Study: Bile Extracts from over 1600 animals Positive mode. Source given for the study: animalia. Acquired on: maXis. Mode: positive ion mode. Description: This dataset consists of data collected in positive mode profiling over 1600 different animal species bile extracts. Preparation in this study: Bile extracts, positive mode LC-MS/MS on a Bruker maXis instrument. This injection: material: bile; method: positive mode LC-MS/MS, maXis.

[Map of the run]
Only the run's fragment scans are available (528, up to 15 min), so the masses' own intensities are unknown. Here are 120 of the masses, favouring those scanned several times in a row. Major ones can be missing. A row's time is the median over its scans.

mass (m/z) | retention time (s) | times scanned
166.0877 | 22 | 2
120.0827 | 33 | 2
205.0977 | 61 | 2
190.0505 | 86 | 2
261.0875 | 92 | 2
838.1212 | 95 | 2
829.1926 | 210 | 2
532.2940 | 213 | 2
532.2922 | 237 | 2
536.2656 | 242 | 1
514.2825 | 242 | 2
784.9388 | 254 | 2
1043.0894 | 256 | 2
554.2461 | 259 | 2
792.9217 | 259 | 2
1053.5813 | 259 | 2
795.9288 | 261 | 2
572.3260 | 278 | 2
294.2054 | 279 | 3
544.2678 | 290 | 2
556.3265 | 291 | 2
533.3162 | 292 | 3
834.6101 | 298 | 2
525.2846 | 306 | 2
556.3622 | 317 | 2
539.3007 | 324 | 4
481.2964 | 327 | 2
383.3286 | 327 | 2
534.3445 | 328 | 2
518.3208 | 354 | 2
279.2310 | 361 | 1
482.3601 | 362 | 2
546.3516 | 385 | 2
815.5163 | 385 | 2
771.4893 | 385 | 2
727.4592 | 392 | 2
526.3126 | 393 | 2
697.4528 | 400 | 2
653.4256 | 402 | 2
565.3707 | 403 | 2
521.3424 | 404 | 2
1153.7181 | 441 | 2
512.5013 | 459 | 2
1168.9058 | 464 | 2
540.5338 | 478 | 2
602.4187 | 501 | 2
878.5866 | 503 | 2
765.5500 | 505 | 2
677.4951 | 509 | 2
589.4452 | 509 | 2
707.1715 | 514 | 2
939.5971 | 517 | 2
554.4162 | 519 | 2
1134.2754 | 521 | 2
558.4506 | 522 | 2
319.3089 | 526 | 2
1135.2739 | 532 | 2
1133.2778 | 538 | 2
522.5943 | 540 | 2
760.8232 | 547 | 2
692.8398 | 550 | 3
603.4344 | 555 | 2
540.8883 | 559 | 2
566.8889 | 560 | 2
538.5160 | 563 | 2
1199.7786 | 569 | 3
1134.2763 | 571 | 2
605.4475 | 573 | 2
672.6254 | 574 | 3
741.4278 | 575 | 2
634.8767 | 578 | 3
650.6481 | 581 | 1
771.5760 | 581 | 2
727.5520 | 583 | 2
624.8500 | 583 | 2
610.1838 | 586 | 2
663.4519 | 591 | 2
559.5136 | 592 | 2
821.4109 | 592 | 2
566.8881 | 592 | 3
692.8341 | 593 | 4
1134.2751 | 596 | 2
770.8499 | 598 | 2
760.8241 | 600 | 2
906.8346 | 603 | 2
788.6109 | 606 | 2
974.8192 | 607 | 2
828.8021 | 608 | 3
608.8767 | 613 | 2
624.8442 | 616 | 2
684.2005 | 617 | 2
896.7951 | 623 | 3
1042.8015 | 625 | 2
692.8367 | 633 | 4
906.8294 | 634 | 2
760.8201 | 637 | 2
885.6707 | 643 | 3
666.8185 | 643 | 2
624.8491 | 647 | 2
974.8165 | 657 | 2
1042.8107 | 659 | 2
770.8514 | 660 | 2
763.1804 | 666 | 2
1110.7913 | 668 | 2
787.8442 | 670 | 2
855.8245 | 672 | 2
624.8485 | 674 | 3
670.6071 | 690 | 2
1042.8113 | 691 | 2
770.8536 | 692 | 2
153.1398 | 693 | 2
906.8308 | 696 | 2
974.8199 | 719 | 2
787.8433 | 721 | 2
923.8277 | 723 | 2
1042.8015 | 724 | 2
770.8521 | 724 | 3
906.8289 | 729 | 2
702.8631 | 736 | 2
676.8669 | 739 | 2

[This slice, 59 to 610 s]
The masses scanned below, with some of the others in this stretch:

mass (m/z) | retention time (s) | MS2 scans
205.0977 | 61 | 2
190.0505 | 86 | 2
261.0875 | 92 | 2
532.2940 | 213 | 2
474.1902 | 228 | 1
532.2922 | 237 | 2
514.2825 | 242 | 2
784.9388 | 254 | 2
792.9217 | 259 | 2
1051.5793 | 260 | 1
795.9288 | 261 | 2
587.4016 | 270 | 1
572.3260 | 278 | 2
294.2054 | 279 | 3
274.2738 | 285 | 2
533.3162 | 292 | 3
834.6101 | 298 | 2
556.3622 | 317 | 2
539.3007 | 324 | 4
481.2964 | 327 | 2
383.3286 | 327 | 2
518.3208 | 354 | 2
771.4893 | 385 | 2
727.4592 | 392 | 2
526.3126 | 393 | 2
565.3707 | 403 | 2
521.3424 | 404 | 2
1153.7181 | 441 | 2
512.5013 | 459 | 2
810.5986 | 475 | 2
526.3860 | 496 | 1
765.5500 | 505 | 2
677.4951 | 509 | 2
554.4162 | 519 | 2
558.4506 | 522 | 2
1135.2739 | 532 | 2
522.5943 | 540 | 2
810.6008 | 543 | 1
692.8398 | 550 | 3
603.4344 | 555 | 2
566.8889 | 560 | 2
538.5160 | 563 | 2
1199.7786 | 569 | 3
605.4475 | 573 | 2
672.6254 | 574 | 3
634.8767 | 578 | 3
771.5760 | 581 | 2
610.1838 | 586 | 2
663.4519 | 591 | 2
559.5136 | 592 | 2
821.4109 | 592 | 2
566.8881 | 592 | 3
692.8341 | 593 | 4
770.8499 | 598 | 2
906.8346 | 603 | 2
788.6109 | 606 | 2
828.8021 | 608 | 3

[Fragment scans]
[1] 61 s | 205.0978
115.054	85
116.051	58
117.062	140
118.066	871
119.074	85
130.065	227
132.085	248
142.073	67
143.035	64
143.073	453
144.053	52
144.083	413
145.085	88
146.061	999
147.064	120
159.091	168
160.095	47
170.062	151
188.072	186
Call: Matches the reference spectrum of Tryptophan. Formula C11H12N2O2, ion [M+H]+, structure c1cccc2[nH]cc(CC(N)C(=O)O)c12. Belongs to Organoheterocyclic compounds > Indoles and derivatives.
Annotated peaks:
  188.072 = C11H10NO2+ (loss of NH3)
  159.091 = C10H11N2+ tryptophan immonium
  146.061 = C9H8NO+ (loss of C2H5NO)
  130.065 = C9H8N+ indolylmethyl (quinolinium)
  118.066 = C8H8N+ (loss of C3H5NO2)
  115.054 = C9H7+ (loss of C2H6N2O2)

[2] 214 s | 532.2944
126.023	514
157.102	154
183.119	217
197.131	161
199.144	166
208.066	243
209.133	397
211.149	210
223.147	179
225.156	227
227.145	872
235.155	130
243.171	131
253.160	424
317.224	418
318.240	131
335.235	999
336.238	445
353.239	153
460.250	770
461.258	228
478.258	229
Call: C26H46NO8S+; most likely C26H45NO8S as [M+H]+. No structure assigned. Class: Steroids and steroid derivatives.
Annotated peaks:
  461.258 = C23H41O7S+ (loss of C3H5NO)
  335.235 = C24H31O+
  317.224 = C24H29+
  253.160 = C18H21O+
  235.155 = C11H23O5+
  227.145 = C16H19O+
  223.147 = C17H19+
  211.149 = C16H19+
  209.133 = C16H17+
  208.066 = C7H14NO4S+
  183.119 = C11H19S+
  157.102 = C12H13+
  126.023 = C2H8NO3S+
Possible structures for C26H45NO8S [M+H]+ (probability):
  CC(CCC(=O)NCCS(=O)(=O)O)C1CCC2(O)C3C(O)CC4CC(O)CC(O)C4(C)C3CCC12C: 0.04
  CC(CCC(=O)NCCS(=O)(=O)O)C1CCC2C3C(O)C(O)C4CC(O)CCC4(C)C3CC(O)C12C (in silico): 0.03
  CC(CCC(=O)NCCS(=O)(=O)O)C1CCC2C3C(O)CC4CC(O)CC(O)C4(C)C3CC(O)C12C (in silico): 0.03
  not listed: 0.90

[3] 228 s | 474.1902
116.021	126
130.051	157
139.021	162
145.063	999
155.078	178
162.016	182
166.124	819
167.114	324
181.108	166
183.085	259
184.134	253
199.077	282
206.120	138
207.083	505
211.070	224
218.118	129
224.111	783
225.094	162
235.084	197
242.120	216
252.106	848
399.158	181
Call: Losses from the precursor: C2H5NO2 to 399.158. Fragments with one fitting formula: 166.124 C10H16NO+.

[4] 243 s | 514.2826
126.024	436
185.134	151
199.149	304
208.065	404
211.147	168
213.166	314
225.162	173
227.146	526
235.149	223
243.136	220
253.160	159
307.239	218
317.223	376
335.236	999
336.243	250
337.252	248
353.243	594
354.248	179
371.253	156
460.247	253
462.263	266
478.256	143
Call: Composition C26H44NO7S+; not identified further. Class: Steroids and steroid derivatives.
Annotated peaks:
  337.252 = C24H33O+
  335.236 = C24H31O+
  235.149 = C18H19+
  227.146 = C13H23OS+
  211.147 = C16H19+
  208.065 = C7H14NO4S+
  199.149 = C15H19+
  185.134 = C14H17+

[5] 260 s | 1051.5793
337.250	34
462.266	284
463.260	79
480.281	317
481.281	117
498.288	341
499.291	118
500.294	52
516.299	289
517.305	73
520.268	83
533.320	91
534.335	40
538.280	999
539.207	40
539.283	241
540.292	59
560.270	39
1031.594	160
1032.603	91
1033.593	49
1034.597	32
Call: Ion formula probably C54H89N2O14P2+. The call may need more than this one scan.

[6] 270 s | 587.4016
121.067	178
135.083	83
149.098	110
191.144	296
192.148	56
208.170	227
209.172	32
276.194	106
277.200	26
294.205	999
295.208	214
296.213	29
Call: Tentatively Embutramide, CCC(CC)(CNC(=O)CCCO)c1cccc(OC)c1 (C17H27NO3, [2M+H]+). This ion alone may not settle the call.
Annotated peaks:
  294.205 = C17H28NO3+
  208.170 = C13H22NO+
  191.144 = C13H19O+

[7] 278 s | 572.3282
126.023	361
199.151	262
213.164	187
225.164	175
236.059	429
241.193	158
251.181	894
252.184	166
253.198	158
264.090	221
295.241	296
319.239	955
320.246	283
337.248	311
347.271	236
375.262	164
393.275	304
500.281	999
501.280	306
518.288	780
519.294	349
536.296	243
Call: Composition C29H50NO8S+; not identified further. Class: Steroids and steroid derivatives.
Annotated peaks:
  347.271 = C26H35+
  320.246 = C16H34NO5+
  295.241 = C22H31+
  264.090 = C10H18NO5S+
  253.198 = C16H29S+
  236.059 = C8H14NO5S+
  225.164 = C17H21+
  213.164 = C16H21+
  199.151 = C12H23S+
  126.023 = C2H8NO3S+

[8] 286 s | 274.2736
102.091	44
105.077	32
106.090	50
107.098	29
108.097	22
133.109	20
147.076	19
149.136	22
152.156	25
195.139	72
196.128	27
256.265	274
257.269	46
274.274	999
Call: Composition C16H36NO2+; not identified further.
Annotated peaks:
  274.274 = C16H36NO2+ precursor
  256.265 = C16H34NO+ (loss of H2O)

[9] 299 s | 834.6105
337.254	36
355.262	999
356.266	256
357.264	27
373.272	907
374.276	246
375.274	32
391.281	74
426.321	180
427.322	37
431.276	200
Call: Composition C48H84NO10+; not identified further. Class: Steroids and steroid derivatives.
Annotated peaks:
  426.321 = C24H44NO5+
  373.272 = C24H37O3+
  355.262 = C24H35O2+

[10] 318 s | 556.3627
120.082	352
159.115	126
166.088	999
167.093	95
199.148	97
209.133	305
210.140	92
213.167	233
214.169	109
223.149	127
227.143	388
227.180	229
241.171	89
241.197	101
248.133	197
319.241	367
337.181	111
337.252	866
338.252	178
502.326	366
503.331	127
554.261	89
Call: Formula C33H49NO6, ion [M+H]+. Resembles Phe-CA (CC(CCC(=O)NC(Cc1ccccc1)C(=O)O)C1CCC2C3C(O)CC4CC(O)CCC4(C)C3CC(O)C12C) but not peak for peak; possibly an isomer.
Annotated peaks:
  337.252 = C24H33O+
  319.241 = C24H31+
  241.197 = C18H25+
  227.180 = C17H23+
  227.143 = C16H19O+
  223.149 = C17H19+
  209.133 = C16H17+
  199.148 = C15H19+
  166.088 = C9H12NO2+
  120.082 = C8H10N+

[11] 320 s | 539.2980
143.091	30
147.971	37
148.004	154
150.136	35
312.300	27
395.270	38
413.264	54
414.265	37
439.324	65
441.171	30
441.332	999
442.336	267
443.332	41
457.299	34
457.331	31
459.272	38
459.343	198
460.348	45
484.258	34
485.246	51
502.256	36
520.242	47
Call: C27H48NaO7S+; most likely C27H48O7S as [M+Na]+. No structure assigned. Class: Steroids and steroid derivatives.
Annotated peaks:
  459.343 = C27H48NaO4+ (loss of SO3)
  441.332 = C27H46NaO3+ (loss of H2O4S)

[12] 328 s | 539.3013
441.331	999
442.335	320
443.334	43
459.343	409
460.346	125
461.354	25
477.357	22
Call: C27H48NaO7S+; most likely C27H48O7S as [M+Na]+. No structure assigned. Class: Steroids and steroid derivatives.
Annotated peaks:
  459.343 = C27H48NaO4+ (loss of SO3)
  441.331 = C27H46NaO3+ (loss of H2O4S)

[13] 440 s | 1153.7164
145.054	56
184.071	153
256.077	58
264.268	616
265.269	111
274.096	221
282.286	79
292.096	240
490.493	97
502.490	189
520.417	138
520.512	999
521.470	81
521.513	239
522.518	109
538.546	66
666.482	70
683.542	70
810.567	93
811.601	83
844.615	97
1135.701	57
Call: Ion formula probably C57H105N2O21+. Much of the strong signal is not assigned to this ion.

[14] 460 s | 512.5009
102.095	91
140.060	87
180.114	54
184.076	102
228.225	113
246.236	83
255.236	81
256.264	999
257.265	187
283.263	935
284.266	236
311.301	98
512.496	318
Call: Composition C32H66NO3+; not identified further.
Annotated peaks:
  283.263 = C18H35O2+
  256.264 = C16H34NO+

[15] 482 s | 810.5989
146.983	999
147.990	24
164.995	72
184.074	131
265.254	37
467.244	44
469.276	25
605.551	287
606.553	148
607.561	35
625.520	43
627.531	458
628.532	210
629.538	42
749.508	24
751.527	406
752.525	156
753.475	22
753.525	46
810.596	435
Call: Composition C44H86NNaO8P+; not identified further. Class: Glycerophospholipids.
Annotated peaks:
  810.596 = C44H86NNaO8P+ precursor
  752.525 = C40H76NNaO8P+ (loss of C4H10)
  751.527 = C41H77NaO8P+ (loss of C3H9N)

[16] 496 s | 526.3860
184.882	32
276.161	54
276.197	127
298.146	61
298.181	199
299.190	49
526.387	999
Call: Formula candidates: C33H52NO4+, score 0.28.

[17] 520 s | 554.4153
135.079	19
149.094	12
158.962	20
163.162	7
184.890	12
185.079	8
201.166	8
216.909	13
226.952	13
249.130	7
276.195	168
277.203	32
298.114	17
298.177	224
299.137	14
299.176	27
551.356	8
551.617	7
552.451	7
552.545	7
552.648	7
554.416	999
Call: C33H57NNaO4+; most likely C33H57NO4 as [M+Na]+. No structure assigned.
Annotated peaks:
  554.416 = C33H57NNaO4+ precursor
  298.177 = C17H25NNaO2+
  149.094 = C8H14NaO+

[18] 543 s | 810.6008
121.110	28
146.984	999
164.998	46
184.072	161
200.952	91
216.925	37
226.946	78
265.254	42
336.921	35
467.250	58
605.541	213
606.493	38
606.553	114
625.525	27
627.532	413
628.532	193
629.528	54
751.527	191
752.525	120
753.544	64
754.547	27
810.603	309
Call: Composition C44H86NNaO8P+; not identified further. Class: Glycerophospholipids.
Annotated peaks:
  810.603 = C44H86NNaO8P+ precursor
  753.544 = C41H79NaO8P+ (loss of C3H7N)
  752.525 = C40H76NNaO8P+ (loss of C4H10)
  751.527 = C41H77NaO8P+ (loss of C3H9N)
  628.532 = C38H71NNaO4+
  265.254 = C18H33O+
  146.984 = C4H4O4P+

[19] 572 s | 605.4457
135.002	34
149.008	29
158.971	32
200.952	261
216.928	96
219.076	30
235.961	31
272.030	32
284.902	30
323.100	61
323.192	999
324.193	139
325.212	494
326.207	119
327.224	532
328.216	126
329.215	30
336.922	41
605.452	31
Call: Formula candidates: C32H66N2O4PS+, score 0.62. If right, neutral C32H65N2O4PS, [M+H]+.

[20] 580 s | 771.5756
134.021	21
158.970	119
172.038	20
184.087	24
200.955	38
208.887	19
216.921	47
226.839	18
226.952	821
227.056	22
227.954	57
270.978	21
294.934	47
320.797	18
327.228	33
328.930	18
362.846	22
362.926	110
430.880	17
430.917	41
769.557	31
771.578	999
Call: Ion formula probably C46H80N2O5P+. This ion alone may not settle the call.

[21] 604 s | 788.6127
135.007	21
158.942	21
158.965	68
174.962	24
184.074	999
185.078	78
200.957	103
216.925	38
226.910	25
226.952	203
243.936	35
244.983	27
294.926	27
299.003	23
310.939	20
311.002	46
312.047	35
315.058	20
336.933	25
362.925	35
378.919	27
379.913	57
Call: Fragments are those of a phosphatidylcholine. Mass fits PC 36:1, C44H86NO8P, as [M+H]+. Sum composition; the individual chains are not resolved.
Annotated peaks:
  184.074 = C5H15NO4P+

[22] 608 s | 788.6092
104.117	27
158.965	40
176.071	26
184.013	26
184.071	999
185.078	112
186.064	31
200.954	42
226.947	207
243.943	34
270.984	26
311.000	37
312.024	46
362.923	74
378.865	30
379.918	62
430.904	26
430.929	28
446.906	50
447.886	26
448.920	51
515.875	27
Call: Ion formula probably C44H87NO8P+.

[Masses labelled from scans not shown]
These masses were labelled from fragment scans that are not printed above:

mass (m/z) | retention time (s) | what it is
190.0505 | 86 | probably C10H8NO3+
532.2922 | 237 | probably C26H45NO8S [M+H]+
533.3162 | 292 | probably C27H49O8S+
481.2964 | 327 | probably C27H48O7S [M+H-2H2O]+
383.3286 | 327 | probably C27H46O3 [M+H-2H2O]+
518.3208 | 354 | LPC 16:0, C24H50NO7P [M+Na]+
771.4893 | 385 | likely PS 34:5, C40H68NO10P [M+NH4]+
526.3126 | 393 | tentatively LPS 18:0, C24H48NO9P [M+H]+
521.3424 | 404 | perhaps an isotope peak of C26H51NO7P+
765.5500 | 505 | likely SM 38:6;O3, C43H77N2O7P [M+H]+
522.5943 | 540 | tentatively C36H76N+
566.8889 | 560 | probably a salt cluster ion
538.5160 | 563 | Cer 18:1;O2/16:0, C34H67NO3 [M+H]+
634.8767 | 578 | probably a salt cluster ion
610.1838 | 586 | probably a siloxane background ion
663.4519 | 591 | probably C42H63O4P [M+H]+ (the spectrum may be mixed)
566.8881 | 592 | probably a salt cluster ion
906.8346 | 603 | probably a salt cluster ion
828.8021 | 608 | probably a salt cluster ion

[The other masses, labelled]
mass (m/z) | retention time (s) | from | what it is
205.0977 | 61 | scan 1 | putatively Tryptophan, C11H12N2O2 [M+H]+
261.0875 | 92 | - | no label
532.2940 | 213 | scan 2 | probably C26H45NO8S [M+H]+
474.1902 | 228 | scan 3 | no label
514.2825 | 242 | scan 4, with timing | probably [M+H-H2O]+ of the molecule that gives 532.2922 (C26H45NO8S)
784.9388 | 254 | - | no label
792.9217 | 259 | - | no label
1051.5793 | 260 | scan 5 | tentatively C54H89N2O14P2+
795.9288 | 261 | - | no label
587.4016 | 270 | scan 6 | tentatively Embutramide, C17H27NO3 [2M+H]+
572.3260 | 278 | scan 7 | C29H50NO8S+
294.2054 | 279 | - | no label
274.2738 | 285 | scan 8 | C16H36NO2+
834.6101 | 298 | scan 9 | C48H84NO10+
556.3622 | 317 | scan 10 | tentatively Phe-CA or an isomer, C33H49NO6 [M+H]+
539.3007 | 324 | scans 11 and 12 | probably C27H48O7S [M+Na]+
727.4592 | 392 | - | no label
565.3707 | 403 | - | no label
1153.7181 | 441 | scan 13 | tentatively C57H105N2O21+ (the spectrum may be mixed)
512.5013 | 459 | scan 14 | C32H66NO3+
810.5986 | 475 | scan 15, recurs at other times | C44H86NNaO8P+ (perhaps background, or a peak's tail)
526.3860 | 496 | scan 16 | no label
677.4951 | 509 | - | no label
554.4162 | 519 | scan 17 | probably C33H57NO4 [M+Na]+
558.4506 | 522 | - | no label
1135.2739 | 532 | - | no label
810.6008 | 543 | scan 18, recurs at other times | C44H86NNaO8P+ (perhaps background, or a peak's tail)
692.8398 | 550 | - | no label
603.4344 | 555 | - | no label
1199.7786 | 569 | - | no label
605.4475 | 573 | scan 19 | no label
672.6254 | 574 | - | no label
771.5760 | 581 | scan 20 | tentatively C46H80N2O5P+
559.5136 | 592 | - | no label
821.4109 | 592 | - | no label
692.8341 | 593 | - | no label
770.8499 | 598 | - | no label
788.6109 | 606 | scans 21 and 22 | PC 36:1, C44H86NO8P [M+H]+

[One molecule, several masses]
- At 237 s, 2 masses probably come from one molecule, C26H45NO8S: 532.2922 [M+H]+ and 514.2825 [M+H-H2O]+.